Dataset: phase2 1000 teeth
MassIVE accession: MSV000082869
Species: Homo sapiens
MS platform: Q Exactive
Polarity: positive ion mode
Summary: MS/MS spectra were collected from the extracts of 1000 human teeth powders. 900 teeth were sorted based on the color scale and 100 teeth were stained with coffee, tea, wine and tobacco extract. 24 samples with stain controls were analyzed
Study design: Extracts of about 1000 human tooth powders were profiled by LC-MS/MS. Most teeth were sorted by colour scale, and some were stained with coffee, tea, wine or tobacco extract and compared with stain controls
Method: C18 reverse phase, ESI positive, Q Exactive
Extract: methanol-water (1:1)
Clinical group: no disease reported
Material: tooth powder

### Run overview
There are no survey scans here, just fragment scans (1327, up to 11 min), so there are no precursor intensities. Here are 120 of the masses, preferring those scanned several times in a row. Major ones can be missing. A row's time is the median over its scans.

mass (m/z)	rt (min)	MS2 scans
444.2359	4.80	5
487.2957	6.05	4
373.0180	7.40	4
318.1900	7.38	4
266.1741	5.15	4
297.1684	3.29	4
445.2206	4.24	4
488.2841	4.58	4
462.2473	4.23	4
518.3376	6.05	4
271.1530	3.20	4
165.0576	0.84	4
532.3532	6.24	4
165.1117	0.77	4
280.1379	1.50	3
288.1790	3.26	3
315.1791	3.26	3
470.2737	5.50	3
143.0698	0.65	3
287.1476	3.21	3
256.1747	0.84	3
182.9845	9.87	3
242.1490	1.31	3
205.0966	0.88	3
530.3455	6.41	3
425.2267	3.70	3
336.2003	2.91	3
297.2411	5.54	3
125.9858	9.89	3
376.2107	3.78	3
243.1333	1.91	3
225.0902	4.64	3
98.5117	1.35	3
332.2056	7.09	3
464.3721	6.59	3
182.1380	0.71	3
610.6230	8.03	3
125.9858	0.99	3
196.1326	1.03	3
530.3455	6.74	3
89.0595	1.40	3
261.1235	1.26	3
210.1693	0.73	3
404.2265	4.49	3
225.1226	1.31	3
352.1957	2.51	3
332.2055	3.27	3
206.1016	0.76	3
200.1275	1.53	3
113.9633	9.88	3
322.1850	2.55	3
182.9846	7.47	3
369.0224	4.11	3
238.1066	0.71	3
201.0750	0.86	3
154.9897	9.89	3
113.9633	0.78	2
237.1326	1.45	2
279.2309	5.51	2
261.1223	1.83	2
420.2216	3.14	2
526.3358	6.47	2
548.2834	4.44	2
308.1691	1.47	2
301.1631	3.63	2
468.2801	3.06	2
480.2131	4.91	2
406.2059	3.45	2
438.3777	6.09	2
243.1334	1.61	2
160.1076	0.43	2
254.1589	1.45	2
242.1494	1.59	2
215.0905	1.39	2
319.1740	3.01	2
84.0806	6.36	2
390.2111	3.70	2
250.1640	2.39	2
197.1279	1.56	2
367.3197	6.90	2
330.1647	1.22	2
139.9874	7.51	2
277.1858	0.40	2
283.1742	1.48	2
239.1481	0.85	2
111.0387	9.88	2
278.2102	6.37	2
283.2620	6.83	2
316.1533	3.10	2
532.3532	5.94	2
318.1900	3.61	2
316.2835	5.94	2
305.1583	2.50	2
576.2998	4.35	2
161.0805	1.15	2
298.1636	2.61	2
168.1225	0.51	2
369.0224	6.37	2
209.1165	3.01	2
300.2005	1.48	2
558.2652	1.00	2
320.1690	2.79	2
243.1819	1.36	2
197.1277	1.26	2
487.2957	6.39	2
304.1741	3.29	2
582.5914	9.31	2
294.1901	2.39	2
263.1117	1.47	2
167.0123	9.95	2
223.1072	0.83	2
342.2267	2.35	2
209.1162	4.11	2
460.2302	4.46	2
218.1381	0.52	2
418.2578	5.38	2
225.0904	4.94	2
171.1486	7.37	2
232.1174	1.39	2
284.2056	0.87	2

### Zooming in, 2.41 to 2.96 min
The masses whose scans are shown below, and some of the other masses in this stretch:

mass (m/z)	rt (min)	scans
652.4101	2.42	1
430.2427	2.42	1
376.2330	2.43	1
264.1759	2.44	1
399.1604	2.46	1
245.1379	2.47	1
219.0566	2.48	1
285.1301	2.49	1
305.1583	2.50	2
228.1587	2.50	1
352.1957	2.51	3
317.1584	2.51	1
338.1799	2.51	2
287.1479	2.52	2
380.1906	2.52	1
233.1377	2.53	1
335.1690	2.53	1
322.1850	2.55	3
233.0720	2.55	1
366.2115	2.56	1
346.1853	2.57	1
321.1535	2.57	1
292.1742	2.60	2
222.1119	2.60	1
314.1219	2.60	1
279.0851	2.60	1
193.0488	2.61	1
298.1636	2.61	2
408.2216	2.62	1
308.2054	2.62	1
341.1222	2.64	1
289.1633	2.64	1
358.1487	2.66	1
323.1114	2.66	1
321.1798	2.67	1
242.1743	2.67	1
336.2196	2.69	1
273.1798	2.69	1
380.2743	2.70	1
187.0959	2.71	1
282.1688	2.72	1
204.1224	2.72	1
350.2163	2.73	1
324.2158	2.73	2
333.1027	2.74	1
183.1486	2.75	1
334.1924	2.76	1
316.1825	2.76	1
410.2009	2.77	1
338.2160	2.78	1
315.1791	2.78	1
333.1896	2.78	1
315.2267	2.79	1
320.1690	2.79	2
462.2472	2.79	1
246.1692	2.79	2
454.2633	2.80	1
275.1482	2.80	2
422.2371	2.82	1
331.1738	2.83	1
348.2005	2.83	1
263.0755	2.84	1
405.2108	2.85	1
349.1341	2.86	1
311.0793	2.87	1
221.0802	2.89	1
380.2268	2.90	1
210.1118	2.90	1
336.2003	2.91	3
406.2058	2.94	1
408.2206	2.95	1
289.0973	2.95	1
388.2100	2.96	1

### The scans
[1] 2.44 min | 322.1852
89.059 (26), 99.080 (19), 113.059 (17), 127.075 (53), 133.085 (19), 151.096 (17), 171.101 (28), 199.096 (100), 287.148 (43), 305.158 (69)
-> C14H28NO7+; most likely C14H24O7 as [M+NH4]+. No structure assigned.
Peak formulas, by exact mass:
  305.158: C14H25O7+
  287.148: C14H23O6+
  171.101: C9H15O3+
  151.096: C6H15O4+
  133.085: C6H13O3+
  127.075: C7H11O2+
  113.059: C6H9O2+
  99.080: C6H11O+
  89.059: C4H9O2+

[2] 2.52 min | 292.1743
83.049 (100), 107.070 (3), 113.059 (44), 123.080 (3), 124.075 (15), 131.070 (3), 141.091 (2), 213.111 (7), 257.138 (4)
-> Ion formula probably C13H26NO6+.
Ranked candidates for C13H22O6 [M+NH4]+:
  ascr#7, CC(CCC=CC(=O)O)OC1OC(C)C(O)CC1O, p=26%
  not listed, p=74%
Peak formulas, by exact mass:
  257.138: C13H21O5+
  213.111: C11H17O4+
  124.075: C7H10NO+
  113.059: C6H9O2+
  83.049: C5H7O+

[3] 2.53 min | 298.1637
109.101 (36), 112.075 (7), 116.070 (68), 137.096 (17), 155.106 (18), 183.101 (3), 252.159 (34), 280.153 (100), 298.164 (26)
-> C15H24NO5+; most likely C15H23NO5 as [M+H]+. No structure assigned.
Ranked candidates for C15H23NO5 [M+H]+:
  CC1(C(=O)N2CCCC2C(=O)O)CCC(C(=O)O)C1(C)C, p=15%
  CC1(C(=O)O)CCC(C(=O)N2CCCC2C(=O)O)C1(C)C (in silico), p=13%
  not listed, p=72%
Peak formulas, by exact mass:
  298.164: C15H24NO5+ precursor
  280.153: C15H22NO4+
  252.159: C14H22NO3+
  155.106: C9H15O2+
  137.096: C9H13O+
  116.070: C5H10NO2+
  112.075: C6H10NO+
  109.101: C8H13+

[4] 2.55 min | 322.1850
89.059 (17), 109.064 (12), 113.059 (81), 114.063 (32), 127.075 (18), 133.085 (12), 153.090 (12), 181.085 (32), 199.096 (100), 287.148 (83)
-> C14H28NO7+; most likely C14H24O7 as [M+NH4]+. No structure assigned.
Peak formulas, by exact mass:
  287.148: C14H23O6+
  153.090: C9H13O2+
  133.085: C6H13O3+
  127.075: C7H11O2+
  113.059: C6H9O2+
  109.064: C7H9O+
  89.059: C4H9O2+

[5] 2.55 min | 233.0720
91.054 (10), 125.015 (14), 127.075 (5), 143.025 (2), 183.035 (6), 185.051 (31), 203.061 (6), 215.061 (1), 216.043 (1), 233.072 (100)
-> C13H14O2P+; most likely C13H13O2P as [M+H]+. No structure assigned. Likely class: Benzene and substituted derivatives.
Ranked candidates for C13H13O2P [M+H]+:
  (Diphenylphosphoryl)methanol, O=P(CO)(c1ccccc1)c1ccccc1, p=46%
  not listed, p=54%
Peak formulas, by exact mass:
  233.072: C13H14O2P+ precursor
  143.025: C6H8O2P+

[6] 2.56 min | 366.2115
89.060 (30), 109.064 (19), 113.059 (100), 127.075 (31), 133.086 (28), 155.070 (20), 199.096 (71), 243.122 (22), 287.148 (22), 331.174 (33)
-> C16H32NO8+; most likely C16H28O8 as [M+NH4]+. No structure assigned. This scan alone may not settle the call.
Peak formulas, by exact mass:
  331.174: C16H27O7+
  287.148: C14H23O6+
  199.096: C10H15O4+
  155.070: C8H11O3+
  133.086: C6H13O3+
  127.075: C7H11O2+
  113.059: C6H9O2+
  109.064: C7H9O+
  89.060: C4H9O2+

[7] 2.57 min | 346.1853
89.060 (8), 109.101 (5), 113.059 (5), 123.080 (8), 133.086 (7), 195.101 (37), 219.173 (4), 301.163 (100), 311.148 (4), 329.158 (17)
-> Ion formula probably C16H28NO7+.
Peak formulas, by exact mass:
  329.158: C16H25O7+
  301.163: C15H25O6+
  195.101: C11H15O3+
  133.086: C6H13O3+
  123.080: C8H11O+
  113.059: C6H9O2+
  109.101: C8H13+
  89.060: C4H9O2+

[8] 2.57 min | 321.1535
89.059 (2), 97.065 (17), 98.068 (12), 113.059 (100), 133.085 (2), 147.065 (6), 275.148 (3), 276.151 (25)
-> Ion formula probably C14H25O8+.
Peak formulas, by exact mass:
  147.065: C6H11O4+
  113.059: C6H9O2+
  97.065: C6H9O+

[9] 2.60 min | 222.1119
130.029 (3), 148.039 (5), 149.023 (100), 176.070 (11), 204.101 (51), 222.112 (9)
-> C12H16NO3+; most likely C12H15NO3 as [M+H]+. No structure assigned.
Ranked candidates for C12H15NO3 [M+H]+:
  2-(butylcarbamoyl)benzoic acid, CCCCNC(=O)c1ccccc1C(=O)O, p=12%
  2-(2-methylpropylcarbamoyl)benzoic acid, CC(C)CNC(=O)c1ccccc1C(=O)O, p=9%
  not listed, p=79%
Peak formulas, by exact mass:
  222.112: C12H16NO3+ precursor
  204.101: C12H14NO2+
  176.070: C10H10NO2+
  149.023: C8H5O3+
  148.039: C8H6NO2+

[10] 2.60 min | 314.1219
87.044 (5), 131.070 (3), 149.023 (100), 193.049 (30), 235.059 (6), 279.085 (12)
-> Ion formula C14H20NO7+; adduct and structure open.
Peak formulas, by exact mass:
  279.085: C14H15O6+
  235.059: C12H11O5+
  193.049: C10H9O4+
  149.023: C8H5O3+
  87.044: C4H7O2+

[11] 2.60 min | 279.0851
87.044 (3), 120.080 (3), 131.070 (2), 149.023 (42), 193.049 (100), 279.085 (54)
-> Ion formula probably C14H15O6+.
Ranked candidates for C14H14O6 [M+H]+:
  4-[2-(2-methylprop-2-enoyloxy)ethoxycarbonyl]benzoic acid, C=C(C)C(=O)OCCOC(=O)c1ccc(C(=O)O)cc1, p=20%
  2-(7-methoxy-2-oxochromen-4-yl)oxyethyl acetate, COc1ccc2c(OCCOC(C)=O)cc(=O)oc2c1, p=4%
  not listed, p=76%
Peak formulas, by exact mass:
  279.085: C14H15O6+ precursor
  193.049: C10H9O4+
  149.023: C8H5O3+

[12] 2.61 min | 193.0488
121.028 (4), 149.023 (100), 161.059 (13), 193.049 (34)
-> Ion formula C10H9O4+; adduct and structure open.
Peak formulas, by exact mass:
  193.049: C10H9O4+ precursor
  149.023: C8H5O3+

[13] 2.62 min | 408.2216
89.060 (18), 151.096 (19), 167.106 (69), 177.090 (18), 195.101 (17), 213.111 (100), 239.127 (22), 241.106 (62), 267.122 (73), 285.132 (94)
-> C18H34NO9+; most likely C18H30O9 as [M+NH4]+. No structure assigned. This scan alone may not settle the call.
Peak formulas, by exact mass:
  213.111: C11H17O4+
  195.101: C11H15O3+
  177.090: C11H13O2+
  167.106: C10H15O2+
  151.096: C6H15O4+
  89.060: C4H9O2+

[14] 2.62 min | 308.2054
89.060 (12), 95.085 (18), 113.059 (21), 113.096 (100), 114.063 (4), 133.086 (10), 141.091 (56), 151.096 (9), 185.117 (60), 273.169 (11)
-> Ion formula probably C14H30NO6+.
Peak formulas, by exact mass:
  273.169: C14H25O5+
  151.096: C6H15O4+
  141.091: C8H13O2+
  133.086: C6H13O3+
  113.096: C7H13O+
  113.059: C6H9O2+
  95.085: C7H11+
  89.060: C4H9O2+

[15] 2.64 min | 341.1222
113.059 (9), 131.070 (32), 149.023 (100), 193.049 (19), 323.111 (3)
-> C16H21O8+; most likely C16H20O8 as [M+H]+. No structure assigned.
Ranked candidates for C16H20O8 [M+H]+:
  O=C(O)CCCOCCOCCOC(=O)c1ccc2c(c1)OCO2 (in silico), p=14%
  not listed, p=86%
Peak formulas, by exact mass:
  193.049: C10H9O4+
  149.023: C8H5O3+
  131.070: C6H11O3+
  113.059: C6H9O2+

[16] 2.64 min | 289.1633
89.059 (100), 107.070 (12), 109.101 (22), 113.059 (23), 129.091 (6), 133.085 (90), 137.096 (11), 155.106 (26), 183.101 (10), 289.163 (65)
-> Ion formula probably C14H25O6+. This scan alone may not settle the call.
Ranked candidates for C14H24O6 [M+H]+:
  O=C(OCC1CCC(O)C(O)C1)C1CCC(O)C(O)C1, p=9%
  CCC(C)(C)C(O)OC(C)(C)C(=O)OC1CCOC1=O, p=3%
  not listed, p=88%
Peak formulas, by exact mass:
  289.163: C14H25O6+ precursor
  183.101: C10H15O3+
  155.106: C9H15O2+
  137.096: C9H13O+
  133.085: C6H13O3+
  129.091: C7H13O2+
  113.059: C6H9O2+
  109.101: C8H13+
  107.070: C4H11O3+
  89.059: C4H9O2+

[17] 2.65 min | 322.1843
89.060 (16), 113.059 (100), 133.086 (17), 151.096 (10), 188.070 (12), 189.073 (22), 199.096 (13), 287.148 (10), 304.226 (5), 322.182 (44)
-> C14H28NO7+; most likely C14H24O7 as [M+NH4]+. No structure assigned. This scan alone may not settle the call.
Peak formulas, by exact mass:
  322.182: C14H28NO7+ precursor
  287.148: C14H23O6+
  151.096: C6H15O4+
  133.086: C6H13O3+
  113.059: C6H9O2+
  89.060: C4H9O2+

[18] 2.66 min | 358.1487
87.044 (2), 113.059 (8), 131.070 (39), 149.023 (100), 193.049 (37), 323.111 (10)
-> Elutes with scan 15, and the two masses fit one molecule, C16H20O8, as [M+H]+ there and [M+NH4]+ here. That would make the ion C16H24NO8+.
Ranked candidates for C16H20O8 [M+NH4]+:
  CC(=O)OCCOCCOC(=O)c1ccccc1C(=O)OCCO (in silico), p=13%
  not listed, p=87%
Peak formulas, by exact mass:
  323.111: C16H19O7+
  193.049: C10H9O4+
  149.023: C8H5O3+
  131.070: C6H11O3+
  113.059: C6H9O2+

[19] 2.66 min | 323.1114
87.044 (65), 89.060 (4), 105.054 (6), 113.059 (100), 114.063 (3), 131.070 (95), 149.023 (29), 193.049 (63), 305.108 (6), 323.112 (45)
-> Appears at about the same time as scan 15, and the two masses fit one molecule, C16H20O8, as [M+H]+ there and [M+H-H2O]+ here. That would make the ion C16H19O7+.
Peak formulas, by exact mass:
  323.112: C16H19O7+ precursor
  193.049: C10H9O4+
  149.023: C8H5O3+
  131.070: C6H11O3+
  113.059: C6H9O2+
  105.054: C4H9O3+
  89.060: C4H9O2+
  87.044: C4H7O2+

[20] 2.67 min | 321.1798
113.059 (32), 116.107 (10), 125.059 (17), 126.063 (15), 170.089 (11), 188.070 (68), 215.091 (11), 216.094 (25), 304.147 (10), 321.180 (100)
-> Ion formula probably C17H25N2O4+.
Peak formulas, by exact mass:
  321.180: C17H25N2O4+ precursor
  188.070: C11H10NO2+
  125.059: C7H9O2+
  116.107: C6H14NO+
  113.059: C6H9O2+

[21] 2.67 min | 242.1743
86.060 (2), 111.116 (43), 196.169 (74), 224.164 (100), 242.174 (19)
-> C13H24NO3+; most likely C13H23NO3 as [M+H]+. No structure assigned.
Ranked candidates for C13H23NO3 [M+H]+:
  CC(C)NC(=O)C1CCC(C)(C(=O)O)C1(C)C, p=24%
  CCCNC(=O)C1CCC(C)(C(=O)O)C1(C)C, p=23%
  not listed, p=53%
Peak formulas, by exact mass:
  242.174: C13H24NO3+ precursor
  224.164: C13H22NO2+
  196.169: C12H22NO+
  111.116: C8H15+

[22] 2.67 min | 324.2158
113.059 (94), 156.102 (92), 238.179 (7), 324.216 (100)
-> C18H30NO4+; most likely C18H29NO4 as [M+H]+. No structure assigned.
Peak formulas, by exact mass:
  324.216: C18H30NO4+ precursor
  238.179: C14H24NO2+
  156.102: C8H14NO2+
  113.059: C6H9O2+

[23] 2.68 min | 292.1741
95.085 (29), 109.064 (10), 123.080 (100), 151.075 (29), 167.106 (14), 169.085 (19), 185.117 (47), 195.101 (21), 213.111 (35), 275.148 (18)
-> C13H26NO6+; most likely C13H22O6 as [M+NH4]+. No structure assigned.
Peak formulas, by exact mass:
  275.148: C13H23O6+
  213.111: C11H17O4+
  195.101: C11H15O3+
  185.117: C10H17O3+
  167.106: C10H15O2+
  151.075: C9H11O2+
  123.080: C8H11O+
  109.064: C7H9O+
  95.085: C7H11+

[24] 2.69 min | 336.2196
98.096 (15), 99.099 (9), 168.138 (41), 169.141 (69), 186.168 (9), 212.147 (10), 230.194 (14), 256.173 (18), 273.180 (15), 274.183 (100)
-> Ion formula probably C15H31N2O6+. What was isolated is the M+1 isotope of that ion.

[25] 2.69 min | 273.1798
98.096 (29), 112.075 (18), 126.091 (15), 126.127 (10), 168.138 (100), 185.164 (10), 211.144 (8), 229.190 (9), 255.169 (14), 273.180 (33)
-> Ion formula C13H25N2O4+; adduct and structure open.
Peak formulas, by exact mass:
  273.180: C13H25N2O4+ precursor
  255.169: C13H23N2O3+
  229.190: C12H25N2O2+
  211.144: C11H19N2O2+
  185.164: C10H21N2O+
  168.138: C10H18NO+
  126.127: C8H16N+
  126.091: C7H12NO+
  112.075: C6H10NO+
  98.096: C6H12N+

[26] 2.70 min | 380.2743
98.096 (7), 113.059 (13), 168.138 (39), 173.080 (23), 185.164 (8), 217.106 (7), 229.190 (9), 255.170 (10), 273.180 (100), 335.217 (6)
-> By mass alone: 168.138 C10H18NO+, 113.059 C6H9O2+, 98.096 C6H12N+.

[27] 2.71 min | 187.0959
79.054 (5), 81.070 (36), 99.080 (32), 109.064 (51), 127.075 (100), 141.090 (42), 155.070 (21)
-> Ion formula C9H15O4+; adduct and structure open.
Peak formulas, by exact mass:
  155.070: C8H11O3+
  141.090: C8H13O2+
  127.075: C7H11O2+
  109.064: C7H9O+
  99.080: C6H11O+
  81.070: C6H9+
  79.054: C6H7+

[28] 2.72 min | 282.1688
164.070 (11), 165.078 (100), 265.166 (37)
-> Ion formula probably C15H24NO4+.
Peak formulas, by exact mass:
  265.166: C15H23NO3+•
  165.078: C9H11NO2+•
  164.070: C9H10NO2+

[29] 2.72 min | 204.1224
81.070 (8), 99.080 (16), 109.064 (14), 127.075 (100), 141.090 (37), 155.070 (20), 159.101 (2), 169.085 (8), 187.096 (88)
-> Ion formula C9H18NO4+; adduct and structure open.
Peak formulas, by exact mass:
  187.096: C9H15O4+
  169.085: C9H13O3+
  155.070: C8H11O3+
  141.090: C8H13O2+
  127.075: C7H11O2+
  109.064: C7H9O+
  99.080: C6H11O+
  81.070: C6H9+

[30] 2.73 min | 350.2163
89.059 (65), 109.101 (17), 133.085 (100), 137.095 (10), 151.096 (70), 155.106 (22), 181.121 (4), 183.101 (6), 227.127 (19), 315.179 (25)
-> C16H32NO7+; most likely C16H28O7 as [M+NH4]+. No structure assigned.
Peak formulas, by exact mass:
  315.179: C16H27O6+
  183.101: C10H15O3+
  155.106: C9H15O2+
  151.096: C6H15O4+
  137.095: C9H13O+
  133.085: C6H13O3+
  109.101: C8H13+
  89.059: C4H9O2+

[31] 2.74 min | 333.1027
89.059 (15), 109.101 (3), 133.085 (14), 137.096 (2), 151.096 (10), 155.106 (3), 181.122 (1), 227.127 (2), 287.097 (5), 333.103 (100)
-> Neutral losses: CH2O2 to 287.097. Formula candidates: C11H17N4O8+ 0.79. Top candidate: [M+H]+ of C11H16N4O8. If C11H17N4O8+: peaks explained: 287.097 C10H15N4O6+, 155.106 C9H15O2+, 137.096 C9H13O+, 133.085 C6H13O3+, 109.101 C8H13+, 89.059 C4H9O2+.

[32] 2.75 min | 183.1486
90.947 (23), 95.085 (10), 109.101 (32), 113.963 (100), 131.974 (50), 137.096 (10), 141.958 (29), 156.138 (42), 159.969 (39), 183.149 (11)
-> Ion formula probably C10H19N2O+. This scan alone may not settle the call. Much of the strong signal is not assigned to this ion.

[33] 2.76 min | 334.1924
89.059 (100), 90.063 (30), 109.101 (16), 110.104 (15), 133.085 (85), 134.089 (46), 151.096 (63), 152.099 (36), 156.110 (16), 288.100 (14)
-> Ion formula probably C16H29O7+. What was isolated is the M+1 isotope of that ion.

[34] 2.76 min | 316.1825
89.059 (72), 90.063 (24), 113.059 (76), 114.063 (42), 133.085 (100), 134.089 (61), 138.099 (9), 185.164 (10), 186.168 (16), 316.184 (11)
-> By mass alone: 133.085 C6H13O3+, 113.059 C6H9O2+, 89.059 C4H9O2+. Often a marker: 133.085 (polyethylene glycol unit), 89.059 (polyethylene glycol unit); isomers are possible.

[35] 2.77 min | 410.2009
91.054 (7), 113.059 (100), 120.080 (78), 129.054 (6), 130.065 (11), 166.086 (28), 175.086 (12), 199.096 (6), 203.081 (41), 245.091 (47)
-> By mass alone: 130.065 C9H8N+, 129.054 C6H9O3+, 120.080 C8H10N+, 113.059 C6H9O2+, 91.054 C7H7+. Often a marker: 120.080 (phenylalanine immonium); isomers are possible.

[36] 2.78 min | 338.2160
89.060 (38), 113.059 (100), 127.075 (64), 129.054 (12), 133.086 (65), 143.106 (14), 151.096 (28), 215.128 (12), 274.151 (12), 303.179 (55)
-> C15H32NO7+; most likely C15H28O7 as [M+NH4]+. No structure assigned.
Peak formulas, by exact mass:
  303.179: C15H27O6+
  151.096: C6H15O4+
  143.106: C8H15O2+
  133.086: C6H13O3+
  129.054: C6H9O3+
  127.075: C7H11O2+
  113.059: C6H9O2+
  89.060: C4H9O2+

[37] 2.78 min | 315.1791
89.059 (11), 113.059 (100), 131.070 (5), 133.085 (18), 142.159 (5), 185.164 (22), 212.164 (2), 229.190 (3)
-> Ion formula probably C16H27O6+.
Peak formulas, by exact mass:
  133.085: C6H13O3+
  131.070: C6H11O3+
  113.059: C6H9O2+
  89.059: C4H9O2+

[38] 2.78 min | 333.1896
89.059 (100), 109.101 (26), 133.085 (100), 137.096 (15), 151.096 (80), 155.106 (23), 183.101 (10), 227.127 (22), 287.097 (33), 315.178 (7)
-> Comes out with scan 30, and together they fit one molecule, C16H28O7, as [M+NH4]+ there and [M+H]+ here. The ion is then C16H29O7+.
Peak formulas, by exact mass:
  315.178: C16H27O6+
  227.127: C12H19O4+
  183.101: C10H15O3+
  155.106: C9H15O2+
  151.096: C6H15O4+
  137.096: C9H13O+
  133.085: C6H13O3+
  109.101: C8H13+
  89.059: C4H9O2+

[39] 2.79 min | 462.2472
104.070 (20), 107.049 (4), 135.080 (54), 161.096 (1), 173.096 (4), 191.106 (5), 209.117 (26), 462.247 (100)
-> Ion formula probably C25H36NO7+. Likely class: Benzene and substituted derivatives.
Peak formulas, by exact mass:
  462.247: C25H36NO7+ precursor
  209.117: C12H17O3+
  191.106: C12H15O2+
  173.096: C12H13O+
  135.080: C9H11O+
  107.049: C7H7O+
  104.070: C4H10NO2+

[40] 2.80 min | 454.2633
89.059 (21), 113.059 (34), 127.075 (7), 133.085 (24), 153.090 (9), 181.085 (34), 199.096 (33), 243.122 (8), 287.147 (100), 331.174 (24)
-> C20H40NO10+; most likely C20H36O10 as [M+NH4]+. No structure assigned.
Peak formulas, by exact mass:
  243.122: C12H19O5+
  199.096: C10H15O4+
  181.085: C10H13O3+
  153.090: C9H13O2+
  133.085: C6H13O3+
  127.075: C7H11O2+
  113.059: C6H9O2+
  89.059: C4H9O2+

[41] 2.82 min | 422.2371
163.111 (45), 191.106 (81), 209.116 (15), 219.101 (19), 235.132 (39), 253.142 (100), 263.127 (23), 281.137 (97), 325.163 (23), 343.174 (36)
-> C19H36NO9+; most likely C19H32O9 as [M+NH4]+. No structure assigned. Much of the strong signal is not assigned to this ion.

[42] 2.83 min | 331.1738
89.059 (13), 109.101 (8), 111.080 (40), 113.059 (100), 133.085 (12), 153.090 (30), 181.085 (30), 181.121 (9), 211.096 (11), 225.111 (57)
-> Ion formula probably C16H27O7+.
Peak formulas, by exact mass:
  225.111: C12H17O4+
  211.096: C11H15O4+
  181.121: C11H17O2+
  181.085: C10H13O3+
  153.090: C9H13O2+
  133.085: C6H13O3+
  113.059: C6H9O2+
  111.080: C7H11O+
  109.101: C8H13+
  89.059: C4H9O2+

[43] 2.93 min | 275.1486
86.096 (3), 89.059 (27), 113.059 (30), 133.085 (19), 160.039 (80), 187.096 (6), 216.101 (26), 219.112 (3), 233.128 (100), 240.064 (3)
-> Ion formula probably C13H23O6+. This scan alone may not settle the call. Much of the strong signal is not assigned to this ion.

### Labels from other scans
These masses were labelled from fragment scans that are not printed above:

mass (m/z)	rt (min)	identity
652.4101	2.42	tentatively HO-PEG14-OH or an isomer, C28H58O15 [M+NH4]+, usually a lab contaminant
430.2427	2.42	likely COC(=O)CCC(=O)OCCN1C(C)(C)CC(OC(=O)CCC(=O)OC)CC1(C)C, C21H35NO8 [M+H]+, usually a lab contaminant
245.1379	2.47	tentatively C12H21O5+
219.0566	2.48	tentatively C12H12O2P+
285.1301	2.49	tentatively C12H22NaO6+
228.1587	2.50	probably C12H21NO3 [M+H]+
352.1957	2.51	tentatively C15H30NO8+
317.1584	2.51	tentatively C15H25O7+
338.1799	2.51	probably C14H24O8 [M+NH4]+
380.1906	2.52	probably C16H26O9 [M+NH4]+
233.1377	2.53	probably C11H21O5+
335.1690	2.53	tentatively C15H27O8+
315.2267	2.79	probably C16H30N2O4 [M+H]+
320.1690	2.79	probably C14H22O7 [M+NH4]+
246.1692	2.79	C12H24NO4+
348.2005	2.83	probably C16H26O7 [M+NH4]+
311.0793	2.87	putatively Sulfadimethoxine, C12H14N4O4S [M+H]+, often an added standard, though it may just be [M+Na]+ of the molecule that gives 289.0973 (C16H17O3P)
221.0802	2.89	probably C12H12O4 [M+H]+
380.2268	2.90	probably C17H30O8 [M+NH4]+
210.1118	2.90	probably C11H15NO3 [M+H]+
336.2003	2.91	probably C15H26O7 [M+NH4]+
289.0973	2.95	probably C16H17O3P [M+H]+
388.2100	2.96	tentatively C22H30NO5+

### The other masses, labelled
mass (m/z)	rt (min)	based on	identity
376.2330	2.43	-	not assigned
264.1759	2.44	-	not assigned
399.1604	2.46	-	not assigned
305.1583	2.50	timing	probably [M+H]+ of the molecule that gives 322.1850 (C14H24O7)
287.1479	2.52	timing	probably [M+H-H2O]+ of the molecule that gives 322.1850 (C14H24O7)
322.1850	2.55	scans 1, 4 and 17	probably C14H24O7 [M+NH4]+
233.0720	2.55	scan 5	probably C13H13O2P [M+H]+
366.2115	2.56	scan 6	probably C16H28O8 [M+NH4]+
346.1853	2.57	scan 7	tentatively C16H28NO7+
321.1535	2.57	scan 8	tentatively C14H25O8+
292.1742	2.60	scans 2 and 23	probably C13H22O6 [M+NH4]+
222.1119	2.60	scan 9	probably C12H15NO3 [M+H]+
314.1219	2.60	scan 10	C14H20NO7+
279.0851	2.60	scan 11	tentatively C14H15O6+
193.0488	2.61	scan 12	C10H9O4+
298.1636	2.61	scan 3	probably C15H23NO5 [M+H]+
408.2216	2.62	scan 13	probably C18H30O9 [M+NH4]+
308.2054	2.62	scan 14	tentatively C14H30NO6+
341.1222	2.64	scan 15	probably C16H20O8 [M+H]+
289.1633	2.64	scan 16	tentatively C14H25O6+
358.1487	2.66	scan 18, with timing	probably [M+NH4]+ of the molecule that gives 341.1222 (C16H20O8)
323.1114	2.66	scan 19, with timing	probably [M+H-H2O]+ of the molecule that gives 341.1222 (C16H20O8)
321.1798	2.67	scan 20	tentatively C17H25N2O4+
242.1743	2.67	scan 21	probably C13H23NO3 [M+H]+
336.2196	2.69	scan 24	perhaps an isotope peak of C15H31N2O6+
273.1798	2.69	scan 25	C13H25N2O4+
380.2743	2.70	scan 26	not assigned
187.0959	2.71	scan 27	C9H15O4+
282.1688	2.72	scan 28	tentatively C15H24NO4+
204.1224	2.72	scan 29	C9H18NO4+
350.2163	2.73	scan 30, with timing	probably [M+NH4]+ of the molecule that gives 333.1896 (C16H28O7)
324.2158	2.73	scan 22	probably C18H29NO4 [M+H]+
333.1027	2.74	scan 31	not assigned
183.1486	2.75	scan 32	tentatively C10H19N2O+ (the spectrum may be mixed)
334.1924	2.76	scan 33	perhaps an isotope peak of C16H29O7+
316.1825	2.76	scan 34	not assigned
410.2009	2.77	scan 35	not assigned
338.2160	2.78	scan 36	probably C15H28O7 [M+NH4]+
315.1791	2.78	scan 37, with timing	probably [M+H-H2O]+ of the molecule that gives 333.1896 (C16H28O7)
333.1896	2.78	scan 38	probably C16H28O7 [M+H]+
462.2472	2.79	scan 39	tentatively C25H36NO7+
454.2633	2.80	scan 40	probably C20H36O10 [M+NH4]+
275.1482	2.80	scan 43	tentatively C13H23O6+ (the spectrum may be mixed)
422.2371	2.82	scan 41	probably C19H32O9 [M+NH4]+ (the spectrum may be mixed)
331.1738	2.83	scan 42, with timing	probably [M+H]+ of the molecule that gives 348.2005 (C16H26O7)
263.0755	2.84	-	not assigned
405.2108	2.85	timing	probably [M+H]+ of the molecule that gives 422.2371 (C19H32O9)
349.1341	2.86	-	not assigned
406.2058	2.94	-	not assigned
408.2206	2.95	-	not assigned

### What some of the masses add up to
- At 2.55 min, 3 masses probably come from one molecule, C14H24O7: 322.1850 [M+NH4]+, 305.1583 [M+H]+ and 287.1479 [M+H-H2O]+.
- At 2.64 min, 3 masses probably come from one molecule, C16H20O8: 341.1222 [M+H]+, 358.1487 [M+NH4]+ and 323.1114 [M+H-H2O]+.
- At 2.78 min, 3 masses probably come from one molecule, C16H28O7: 333.1896 [M+H]+, 350.2163 [M+NH4]+ and 315.1791 [M+H-H2O]+.
- At 2.82 min, 2 masses probably come from one molecule, C19H32O9: 422.2371 [M+NH4]+ and 405.2108 [M+H]+.
- At 2.83 min, 2 masses probably come from one molecule, C16H26O7: 348.2005 [M+NH4]+ and 331.1738 [M+H]+.